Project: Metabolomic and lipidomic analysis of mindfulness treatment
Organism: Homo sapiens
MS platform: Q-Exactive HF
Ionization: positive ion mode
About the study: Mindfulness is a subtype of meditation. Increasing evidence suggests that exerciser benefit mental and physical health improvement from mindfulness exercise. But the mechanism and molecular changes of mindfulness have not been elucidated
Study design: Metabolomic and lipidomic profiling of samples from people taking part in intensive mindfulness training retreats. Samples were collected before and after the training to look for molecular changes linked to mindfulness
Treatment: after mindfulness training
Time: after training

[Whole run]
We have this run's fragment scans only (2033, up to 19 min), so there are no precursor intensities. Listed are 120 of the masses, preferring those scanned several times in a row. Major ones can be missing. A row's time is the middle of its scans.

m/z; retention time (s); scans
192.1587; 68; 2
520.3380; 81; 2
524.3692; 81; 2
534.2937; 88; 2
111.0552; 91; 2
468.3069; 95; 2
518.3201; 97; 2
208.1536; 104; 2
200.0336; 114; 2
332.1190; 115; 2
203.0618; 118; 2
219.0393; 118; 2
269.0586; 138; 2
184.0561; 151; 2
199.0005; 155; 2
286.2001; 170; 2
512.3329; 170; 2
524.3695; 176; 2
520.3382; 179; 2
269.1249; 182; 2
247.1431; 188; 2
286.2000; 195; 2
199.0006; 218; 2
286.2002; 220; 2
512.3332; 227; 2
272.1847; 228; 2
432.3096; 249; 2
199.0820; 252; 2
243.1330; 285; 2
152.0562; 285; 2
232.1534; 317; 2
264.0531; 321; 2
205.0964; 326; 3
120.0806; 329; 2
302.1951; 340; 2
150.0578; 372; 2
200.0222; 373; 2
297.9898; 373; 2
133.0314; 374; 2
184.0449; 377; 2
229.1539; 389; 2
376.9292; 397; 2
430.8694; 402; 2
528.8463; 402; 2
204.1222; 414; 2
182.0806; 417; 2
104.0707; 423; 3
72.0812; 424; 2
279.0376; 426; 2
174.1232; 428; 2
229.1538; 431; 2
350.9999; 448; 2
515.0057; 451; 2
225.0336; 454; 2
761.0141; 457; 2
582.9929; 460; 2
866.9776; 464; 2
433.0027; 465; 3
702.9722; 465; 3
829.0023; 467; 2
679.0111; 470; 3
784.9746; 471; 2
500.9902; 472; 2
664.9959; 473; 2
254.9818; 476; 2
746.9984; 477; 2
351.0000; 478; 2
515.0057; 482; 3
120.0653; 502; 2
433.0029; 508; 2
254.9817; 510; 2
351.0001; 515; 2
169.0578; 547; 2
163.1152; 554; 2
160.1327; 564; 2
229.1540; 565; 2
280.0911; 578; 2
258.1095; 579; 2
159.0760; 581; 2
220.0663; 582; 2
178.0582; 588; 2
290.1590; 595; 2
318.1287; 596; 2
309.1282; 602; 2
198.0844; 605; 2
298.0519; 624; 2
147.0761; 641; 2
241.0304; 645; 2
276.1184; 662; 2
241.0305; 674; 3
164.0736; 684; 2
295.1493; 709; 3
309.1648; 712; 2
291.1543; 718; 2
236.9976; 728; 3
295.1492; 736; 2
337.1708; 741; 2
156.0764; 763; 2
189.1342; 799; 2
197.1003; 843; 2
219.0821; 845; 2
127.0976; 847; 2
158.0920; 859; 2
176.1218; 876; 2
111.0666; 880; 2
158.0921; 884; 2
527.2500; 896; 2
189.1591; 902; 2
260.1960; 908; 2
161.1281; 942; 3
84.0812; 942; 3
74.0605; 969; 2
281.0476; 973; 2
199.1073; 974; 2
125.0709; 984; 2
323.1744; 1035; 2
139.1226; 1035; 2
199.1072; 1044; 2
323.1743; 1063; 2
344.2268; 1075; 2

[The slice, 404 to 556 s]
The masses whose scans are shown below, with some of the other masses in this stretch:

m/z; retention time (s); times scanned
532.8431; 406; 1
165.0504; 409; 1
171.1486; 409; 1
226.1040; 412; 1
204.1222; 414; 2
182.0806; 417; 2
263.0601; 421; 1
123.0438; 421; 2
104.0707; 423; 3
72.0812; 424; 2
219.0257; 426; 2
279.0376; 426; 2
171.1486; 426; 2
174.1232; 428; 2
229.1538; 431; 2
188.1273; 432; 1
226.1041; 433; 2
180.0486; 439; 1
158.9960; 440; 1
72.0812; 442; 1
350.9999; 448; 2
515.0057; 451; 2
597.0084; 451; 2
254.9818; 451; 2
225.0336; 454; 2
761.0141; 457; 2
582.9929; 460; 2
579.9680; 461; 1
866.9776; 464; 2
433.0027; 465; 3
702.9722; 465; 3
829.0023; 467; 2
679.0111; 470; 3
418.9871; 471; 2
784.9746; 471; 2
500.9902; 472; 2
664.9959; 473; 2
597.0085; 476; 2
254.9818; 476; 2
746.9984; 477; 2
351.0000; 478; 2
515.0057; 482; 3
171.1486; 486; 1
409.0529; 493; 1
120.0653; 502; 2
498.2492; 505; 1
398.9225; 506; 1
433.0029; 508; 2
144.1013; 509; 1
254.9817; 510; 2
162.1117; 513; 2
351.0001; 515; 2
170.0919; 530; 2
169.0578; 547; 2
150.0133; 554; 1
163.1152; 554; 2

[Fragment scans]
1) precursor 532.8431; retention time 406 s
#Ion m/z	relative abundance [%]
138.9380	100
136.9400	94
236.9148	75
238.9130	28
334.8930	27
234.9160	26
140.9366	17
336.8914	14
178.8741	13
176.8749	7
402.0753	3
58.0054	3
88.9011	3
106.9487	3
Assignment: Likely inorganic or metal-containing ion. Estimated probability 0.80.

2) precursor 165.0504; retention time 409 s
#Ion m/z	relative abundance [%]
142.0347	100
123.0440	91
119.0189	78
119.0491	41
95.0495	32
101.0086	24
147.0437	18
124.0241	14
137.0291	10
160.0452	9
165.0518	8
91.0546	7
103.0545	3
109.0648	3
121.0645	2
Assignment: Likely magnesium adduct ion: MgC6H9N2O2+. Estimated probability 0.69.

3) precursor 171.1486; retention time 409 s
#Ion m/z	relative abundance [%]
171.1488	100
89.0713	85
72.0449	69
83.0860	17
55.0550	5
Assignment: Likely formula C9H18N2O ([M+H]+, ion C9H19N2O+). Estimated probability 0.91.
Peaks:
m/z 55.0550 C4H7+ (loss of C5H12N2O)
m/z 72.0449 C3H6NO+ (loss of C6H13N)
m/z 83.0860 C6H11+ (loss of C3H8N2O)
m/z 89.0713 C3H9N2O+ (loss of C6H10)
m/z 171.1488 C9H19N2O+ precursor
Chance of each structure for C9H18N2O [M+H]+:
3-Cyclohexyl-1,1-dimethylurea, CN(C)C(=O)NC1CCCCC1 28%
none of these 72%

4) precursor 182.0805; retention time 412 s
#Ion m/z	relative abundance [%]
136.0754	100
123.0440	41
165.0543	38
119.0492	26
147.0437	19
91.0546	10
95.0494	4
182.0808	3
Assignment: Level 2: Tyrosine | C9H11NO3 | [M+H]+ | NC(Cc1ccc(O)cc1)C(=O)O. Class: Carboxylic acids and derivatives.
Peaks:
m/z 91.0546 C7H7+ (loss of C2H5NO3)
m/z 95.0494 C6H7O+ (loss of C3H5NO2)
m/z 119.0492 C8H7O+ (loss of CH5NO2)
m/z 123.0440 C7H7O2+ (loss of C2H5NO)
m/z 136.0754 C8H10NO+ (loss of CH2O2)
m/z 147.0437 C9H7O2+ (loss of H2O + NH3)
m/z 165.0543 C9H9O3+ (loss of NH3)
m/z 182.0808 C9H12NO3+ precursor

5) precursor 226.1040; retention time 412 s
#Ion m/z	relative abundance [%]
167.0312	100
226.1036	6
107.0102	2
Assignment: Tentative composition C9H17NNaO4+. Estimated probability 0.79.
Peaks:
m/z 167.0312 C6H8NaO4+ (loss of C3H9N)
m/z 226.1036 C9H17NNaO4+ precursor

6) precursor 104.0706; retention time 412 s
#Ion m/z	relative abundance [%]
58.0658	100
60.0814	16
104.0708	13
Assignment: Likely formula C4H9NO2 ([M+H]+, ion C4H10NO2+). Estimated probability 0.98. Likely class: Carboxylic acids and derivatives.
Peaks:
m/z 58.0658 C3H8N+ (loss of CH2O2)
m/z 60.0814 C3H10N+ (loss of CO2)
m/z 104.0708 C4H10NO2+ precursor
Chance of each structure for C4H9NO2 [M+H]+:
2-aminobutyric acid, CCC(N)C(=O)O 28%
Dimethylglycine, CN(C)CC(=O)O 4%
N-Ethylglycine, CCNCC(=O)O 3%
none of these 65%

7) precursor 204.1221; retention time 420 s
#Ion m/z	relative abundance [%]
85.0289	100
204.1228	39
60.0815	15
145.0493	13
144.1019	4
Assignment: Composition C9H18NO4+; not identified further. Estimated probability 1.00. Likely class: Carboxylic acids and derivatives.
Peaks:
m/z 60.0815 C3H10N+ (loss of C6H8O4)
m/z 85.0289 C4H5O2+ (loss of C5H13NO2)
m/z 144.1019 C7H14NO2+ (loss of C2H4O2)
m/z 145.0493 C6H9O4+ (loss of C3H9N)
m/z 204.1228 C9H18NO4+ precursor

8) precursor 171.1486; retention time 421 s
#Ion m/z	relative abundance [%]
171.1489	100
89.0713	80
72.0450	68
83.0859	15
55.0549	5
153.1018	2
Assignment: Likely formula C9H18N2O ([M+H]+, ion C9H19N2O+). Estimated probability 0.91.
Peaks:
m/z 55.0549 C4H7+ (loss of C5H12N2O)
m/z 72.0450 C3H6NO+ (loss of C6H13N)
m/z 83.0859 C6H11+ (loss of C3H8N2O)
m/z 89.0713 C3H9N2O+ (loss of C6H10)
m/z 171.1489 C9H19N2O+ precursor
Chance of each structure for C9H18N2O [M+H]+:
3-Cyclohexyl-1,1-dimethylurea, CN(C)C(=O)NC1CCCCC1 28%
none of these 72%

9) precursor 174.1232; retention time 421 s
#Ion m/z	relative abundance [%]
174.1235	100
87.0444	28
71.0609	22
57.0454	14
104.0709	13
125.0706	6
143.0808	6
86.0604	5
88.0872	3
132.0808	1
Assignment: Likely formula C7H15N3O2 ([M+H]+, ion C7H16N3O2+). Estimated probability 0.99. Likely class: Carboxylic acids and derivatives.
Peaks:
m/z 57.0454 C2H5N2+ (loss of C5H11NO2)
m/z 71.0609 C3H7N2+ (loss of C4H9NO2)
m/z 86.0604 C4H8NO+ (loss of C3H8N2O)
m/z 87.0444 C4H7O2+ (loss of C3H9N3)
m/z 88.0872 C3H10N3+ (loss of C4H6O2)
m/z 104.0709 C4H10NO2+ (loss of C3H6N2)
m/z 125.0706 C6H9N2O+
m/z 143.0808 C6H11N2O2+ (loss of CH5N)
m/z 174.1235 C7H16N3O2+ precursor
Chance of each structure for C7H15N3O2 [M+H]+:
CN=C(NC)NCCCC(=O)O (in silico) 21%
none of these 79%

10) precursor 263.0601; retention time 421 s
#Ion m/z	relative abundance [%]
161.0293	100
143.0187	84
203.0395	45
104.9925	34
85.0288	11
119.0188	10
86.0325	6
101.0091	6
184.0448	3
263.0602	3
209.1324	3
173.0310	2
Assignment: Precursor loses C2H4O2 to 203.0395. Fragments with one fitting formula: 85.0288 C4H5O2+. Formula: undetermined. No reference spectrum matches.

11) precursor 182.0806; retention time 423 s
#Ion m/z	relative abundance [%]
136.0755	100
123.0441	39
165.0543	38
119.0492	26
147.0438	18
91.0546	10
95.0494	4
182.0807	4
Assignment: Tyrosine, C9H11NO3, [M+H]+, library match (level 2). SMILES NC(Cc1ccc(O)cc1)C(=O)O. Class: Carboxylic acids and derivatives.
Peaks:
m/z 91.0546 C7H7+ (loss of C2H5NO3)
m/z 95.0494 C6H7O+ (loss of C3H5NO2)
m/z 119.0492 C8H7O+ (loss of CH5NO2)
m/z 123.0441 C7H7O2+ (loss of C2H5NO)
m/z 136.0755 C8H10NO+ (loss of CH2O2)
m/z 147.0438 C9H7O2+ (loss of H2O + NH3)
m/z 165.0543 C9H9O3+ (loss of NH3)
m/z 182.0807 C9H12NO3+ precursor

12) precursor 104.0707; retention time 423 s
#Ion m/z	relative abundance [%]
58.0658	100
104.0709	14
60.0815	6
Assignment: Composition C4H10NO2+; not identified further. Estimated probability 1.00. Likely class: Carboxylic acids and derivatives. May be an in-source fragment.
Peaks:
m/z 58.0658 C3H8N+ (loss of CH2O2)
m/z 60.0815 C3H10N+ (loss of CO2)
m/z 104.0709 C4H10NO2+ precursor

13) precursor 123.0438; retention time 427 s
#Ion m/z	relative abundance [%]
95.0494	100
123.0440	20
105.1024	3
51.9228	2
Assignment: Likely formula C7H6O2 ([M+H]+, ion C7H7O2+). Estimated probability 0.83.
Peaks:
m/z 95.0494 C6H7O+ (loss of CO)
m/z 123.0440 C7H7O2+ precursor
Chance of each structure for C7H6O2 [M+H]+:
4-hydroxybenzaldehyde, O=Cc1ccc(O)cc1 32%
2-Hydroxybenzaldehyde, O=Cc1ccccc1O 3%
none of these 65%

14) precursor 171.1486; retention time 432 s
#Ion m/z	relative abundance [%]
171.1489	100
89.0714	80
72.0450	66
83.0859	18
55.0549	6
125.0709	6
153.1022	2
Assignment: Likely formula C9H18N2O ([M+H]+, ion C9H19N2O+). Estimated probability 0.90.
Peaks:
m/z 55.0549 C4H7+ (loss of C5H12N2O)
m/z 72.0450 C3H6NO+ (loss of C6H13N)
m/z 83.0859 C6H11+ (loss of C3H8N2O)
m/z 89.0714 C3H9N2O+ (loss of C6H10)
m/z 171.1489 C9H19N2O+ precursor
Chance of each structure for C9H18N2O [M+H]+:
3-Cyclohexyl-1,1-dimethylurea, CN(C)C(=O)NC1CCCCC1 28%
none of these 72%

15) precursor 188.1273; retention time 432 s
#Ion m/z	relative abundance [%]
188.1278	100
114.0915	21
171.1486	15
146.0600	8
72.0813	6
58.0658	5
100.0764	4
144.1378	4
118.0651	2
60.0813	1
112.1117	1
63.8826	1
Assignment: Likely formula C9H17NO3 ([M+H]+, ion C9H18NO3+). Estimated probability 0.81.
Peaks:
m/z 58.0658 C3H8N+ (loss of C6H10O3)
m/z 60.0813 C3H10N+ (loss of C6H8O3)
m/z 72.0813 C4H10N+ (loss of C5H8O3)
m/z 100.0764 C5H10NO+ (loss of C4H8O2)
m/z 112.1117 C7H14N+ (loss of C2H4O3)
m/z 114.0915 C6H12NO+ (loss of C3H6O2)
m/z 118.0651 C8H8N+
m/z 144.1378 C8H18NO+ (loss of CO2)
m/z 188.1278 C9H18NO3+ precursor
Chance of each structure for C9H18NO3 [M]+:
(4-ethyl-4-methylmorpholin-4-ium-2-yl) acetate, CC[N+]1(C)CCOC(OC(C)=O)C1 11%
none of these 89%

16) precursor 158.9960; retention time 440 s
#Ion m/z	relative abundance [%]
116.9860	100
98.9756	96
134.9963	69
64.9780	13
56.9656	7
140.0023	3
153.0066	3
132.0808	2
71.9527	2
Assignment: Likely inorganic or metal-containing ion. Estimated probability 0.80.

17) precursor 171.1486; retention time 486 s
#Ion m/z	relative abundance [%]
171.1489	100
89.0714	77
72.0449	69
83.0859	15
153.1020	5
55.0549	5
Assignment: Likely formula C9H18N2O ([M+H]+, ion C9H19N2O+). Estimated probability 0.90.
Peaks:
m/z 55.0549 C4H7+ (loss of C5H12N2O)
m/z 72.0449 C3H6NO+ (loss of C6H13N)
m/z 83.0859 C6H11+ (loss of C3H8N2O)
m/z 89.0714 C3H9N2O+ (loss of C6H10)
m/z 171.1489 C9H19N2O+ precursor
Chance of each structure for C9H18N2O [M+H]+:
3-Cyclohexyl-1,1-dimethylurea, CN(C)C(=O)NC1CCCCC1 28%
none of these 72%

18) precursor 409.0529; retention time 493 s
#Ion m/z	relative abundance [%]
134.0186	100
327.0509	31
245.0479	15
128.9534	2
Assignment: Candidate ion formulas, none certain: C13H17N2O11S+, score 0.56. Top candidate: [M+H]+ of C13H16N2O11S. Assuming C13H17N2O11S+: assigned ions: 327.0509 C9H15N2O9S+, 245.0479 C10H13O5S+. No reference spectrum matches.

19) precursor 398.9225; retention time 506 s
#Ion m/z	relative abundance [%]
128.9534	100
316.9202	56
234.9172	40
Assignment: Likely inorganic or metal-containing ion. Estimated probability 0.80.

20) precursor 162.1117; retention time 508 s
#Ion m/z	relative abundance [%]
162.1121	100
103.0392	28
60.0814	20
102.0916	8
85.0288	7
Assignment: Composition C7H16NO3+; not identified further. Estimated probability 1.00.
Peaks:
m/z 60.0814 C3H10N+ (loss of C4H6O3)
m/z 85.0288 C4H5O2+
m/z 102.0916 C5H12NO+ (loss of C2H4O2)
m/z 103.0392 C4H7O3+ (loss of C3H9N)
m/z 162.1121 C7H16NO3+ precursor

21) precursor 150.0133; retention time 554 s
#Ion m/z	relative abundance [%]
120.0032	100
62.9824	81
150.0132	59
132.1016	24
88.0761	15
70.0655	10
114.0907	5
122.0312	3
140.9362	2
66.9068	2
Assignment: Precursor loses CH2O to 120.0032. Formula: undetermined. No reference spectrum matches.

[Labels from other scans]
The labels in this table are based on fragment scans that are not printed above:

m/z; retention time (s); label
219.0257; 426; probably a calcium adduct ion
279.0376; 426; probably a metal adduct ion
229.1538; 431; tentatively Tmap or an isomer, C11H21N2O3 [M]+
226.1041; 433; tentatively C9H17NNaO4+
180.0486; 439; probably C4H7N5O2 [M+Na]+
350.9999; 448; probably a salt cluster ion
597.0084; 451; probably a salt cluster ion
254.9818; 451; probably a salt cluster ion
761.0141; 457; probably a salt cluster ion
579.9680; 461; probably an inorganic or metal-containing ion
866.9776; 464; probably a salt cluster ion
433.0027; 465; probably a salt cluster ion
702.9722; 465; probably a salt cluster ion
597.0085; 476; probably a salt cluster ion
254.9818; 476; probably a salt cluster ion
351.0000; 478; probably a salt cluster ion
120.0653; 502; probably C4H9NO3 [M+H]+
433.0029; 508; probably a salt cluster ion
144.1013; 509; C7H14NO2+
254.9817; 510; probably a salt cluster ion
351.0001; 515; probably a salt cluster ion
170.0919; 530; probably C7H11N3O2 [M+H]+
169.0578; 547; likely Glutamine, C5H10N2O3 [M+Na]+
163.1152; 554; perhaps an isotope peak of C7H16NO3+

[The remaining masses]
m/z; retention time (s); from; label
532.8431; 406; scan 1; probably an inorganic or metal-containing ion
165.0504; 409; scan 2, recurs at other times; probably a magnesium adduct ion (perhaps background, or a peak's tail)
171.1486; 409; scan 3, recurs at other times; probably C9H18N2O [M+H]+ (perhaps background, or a peak's tail)
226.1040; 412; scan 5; tentatively C9H17NNaO4+
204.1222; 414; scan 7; C9H18NO4+
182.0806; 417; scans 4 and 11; putatively Tyrosine, C9H11NO3 [M+H]+
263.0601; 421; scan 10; not assigned
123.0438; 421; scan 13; probably C7H6O2 [M+H]+
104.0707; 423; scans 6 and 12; probably C4H9NO2 [M+H]+
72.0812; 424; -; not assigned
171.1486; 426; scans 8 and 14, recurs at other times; probably C9H18N2O [M+H]+ (perhaps background, or a peak's tail)
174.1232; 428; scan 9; probably C7H15N3O2 [M+H]+
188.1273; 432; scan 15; probably C9H17NO3 [M+H]+
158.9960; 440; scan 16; probably an inorganic or metal-containing ion
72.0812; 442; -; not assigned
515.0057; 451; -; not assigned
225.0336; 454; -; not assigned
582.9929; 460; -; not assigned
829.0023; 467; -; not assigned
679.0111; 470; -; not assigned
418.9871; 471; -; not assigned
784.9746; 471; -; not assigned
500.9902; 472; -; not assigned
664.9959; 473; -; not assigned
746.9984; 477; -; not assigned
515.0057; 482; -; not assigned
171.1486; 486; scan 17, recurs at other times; probably C9H18N2O [M+H]+ (perhaps background, or a peak's tail)
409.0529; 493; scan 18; not assigned
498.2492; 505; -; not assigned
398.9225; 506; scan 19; probably an inorganic or metal-containing ion
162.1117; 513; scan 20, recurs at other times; C7H16NO3+ (perhaps background, or a peak's tail)
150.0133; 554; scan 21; not assigned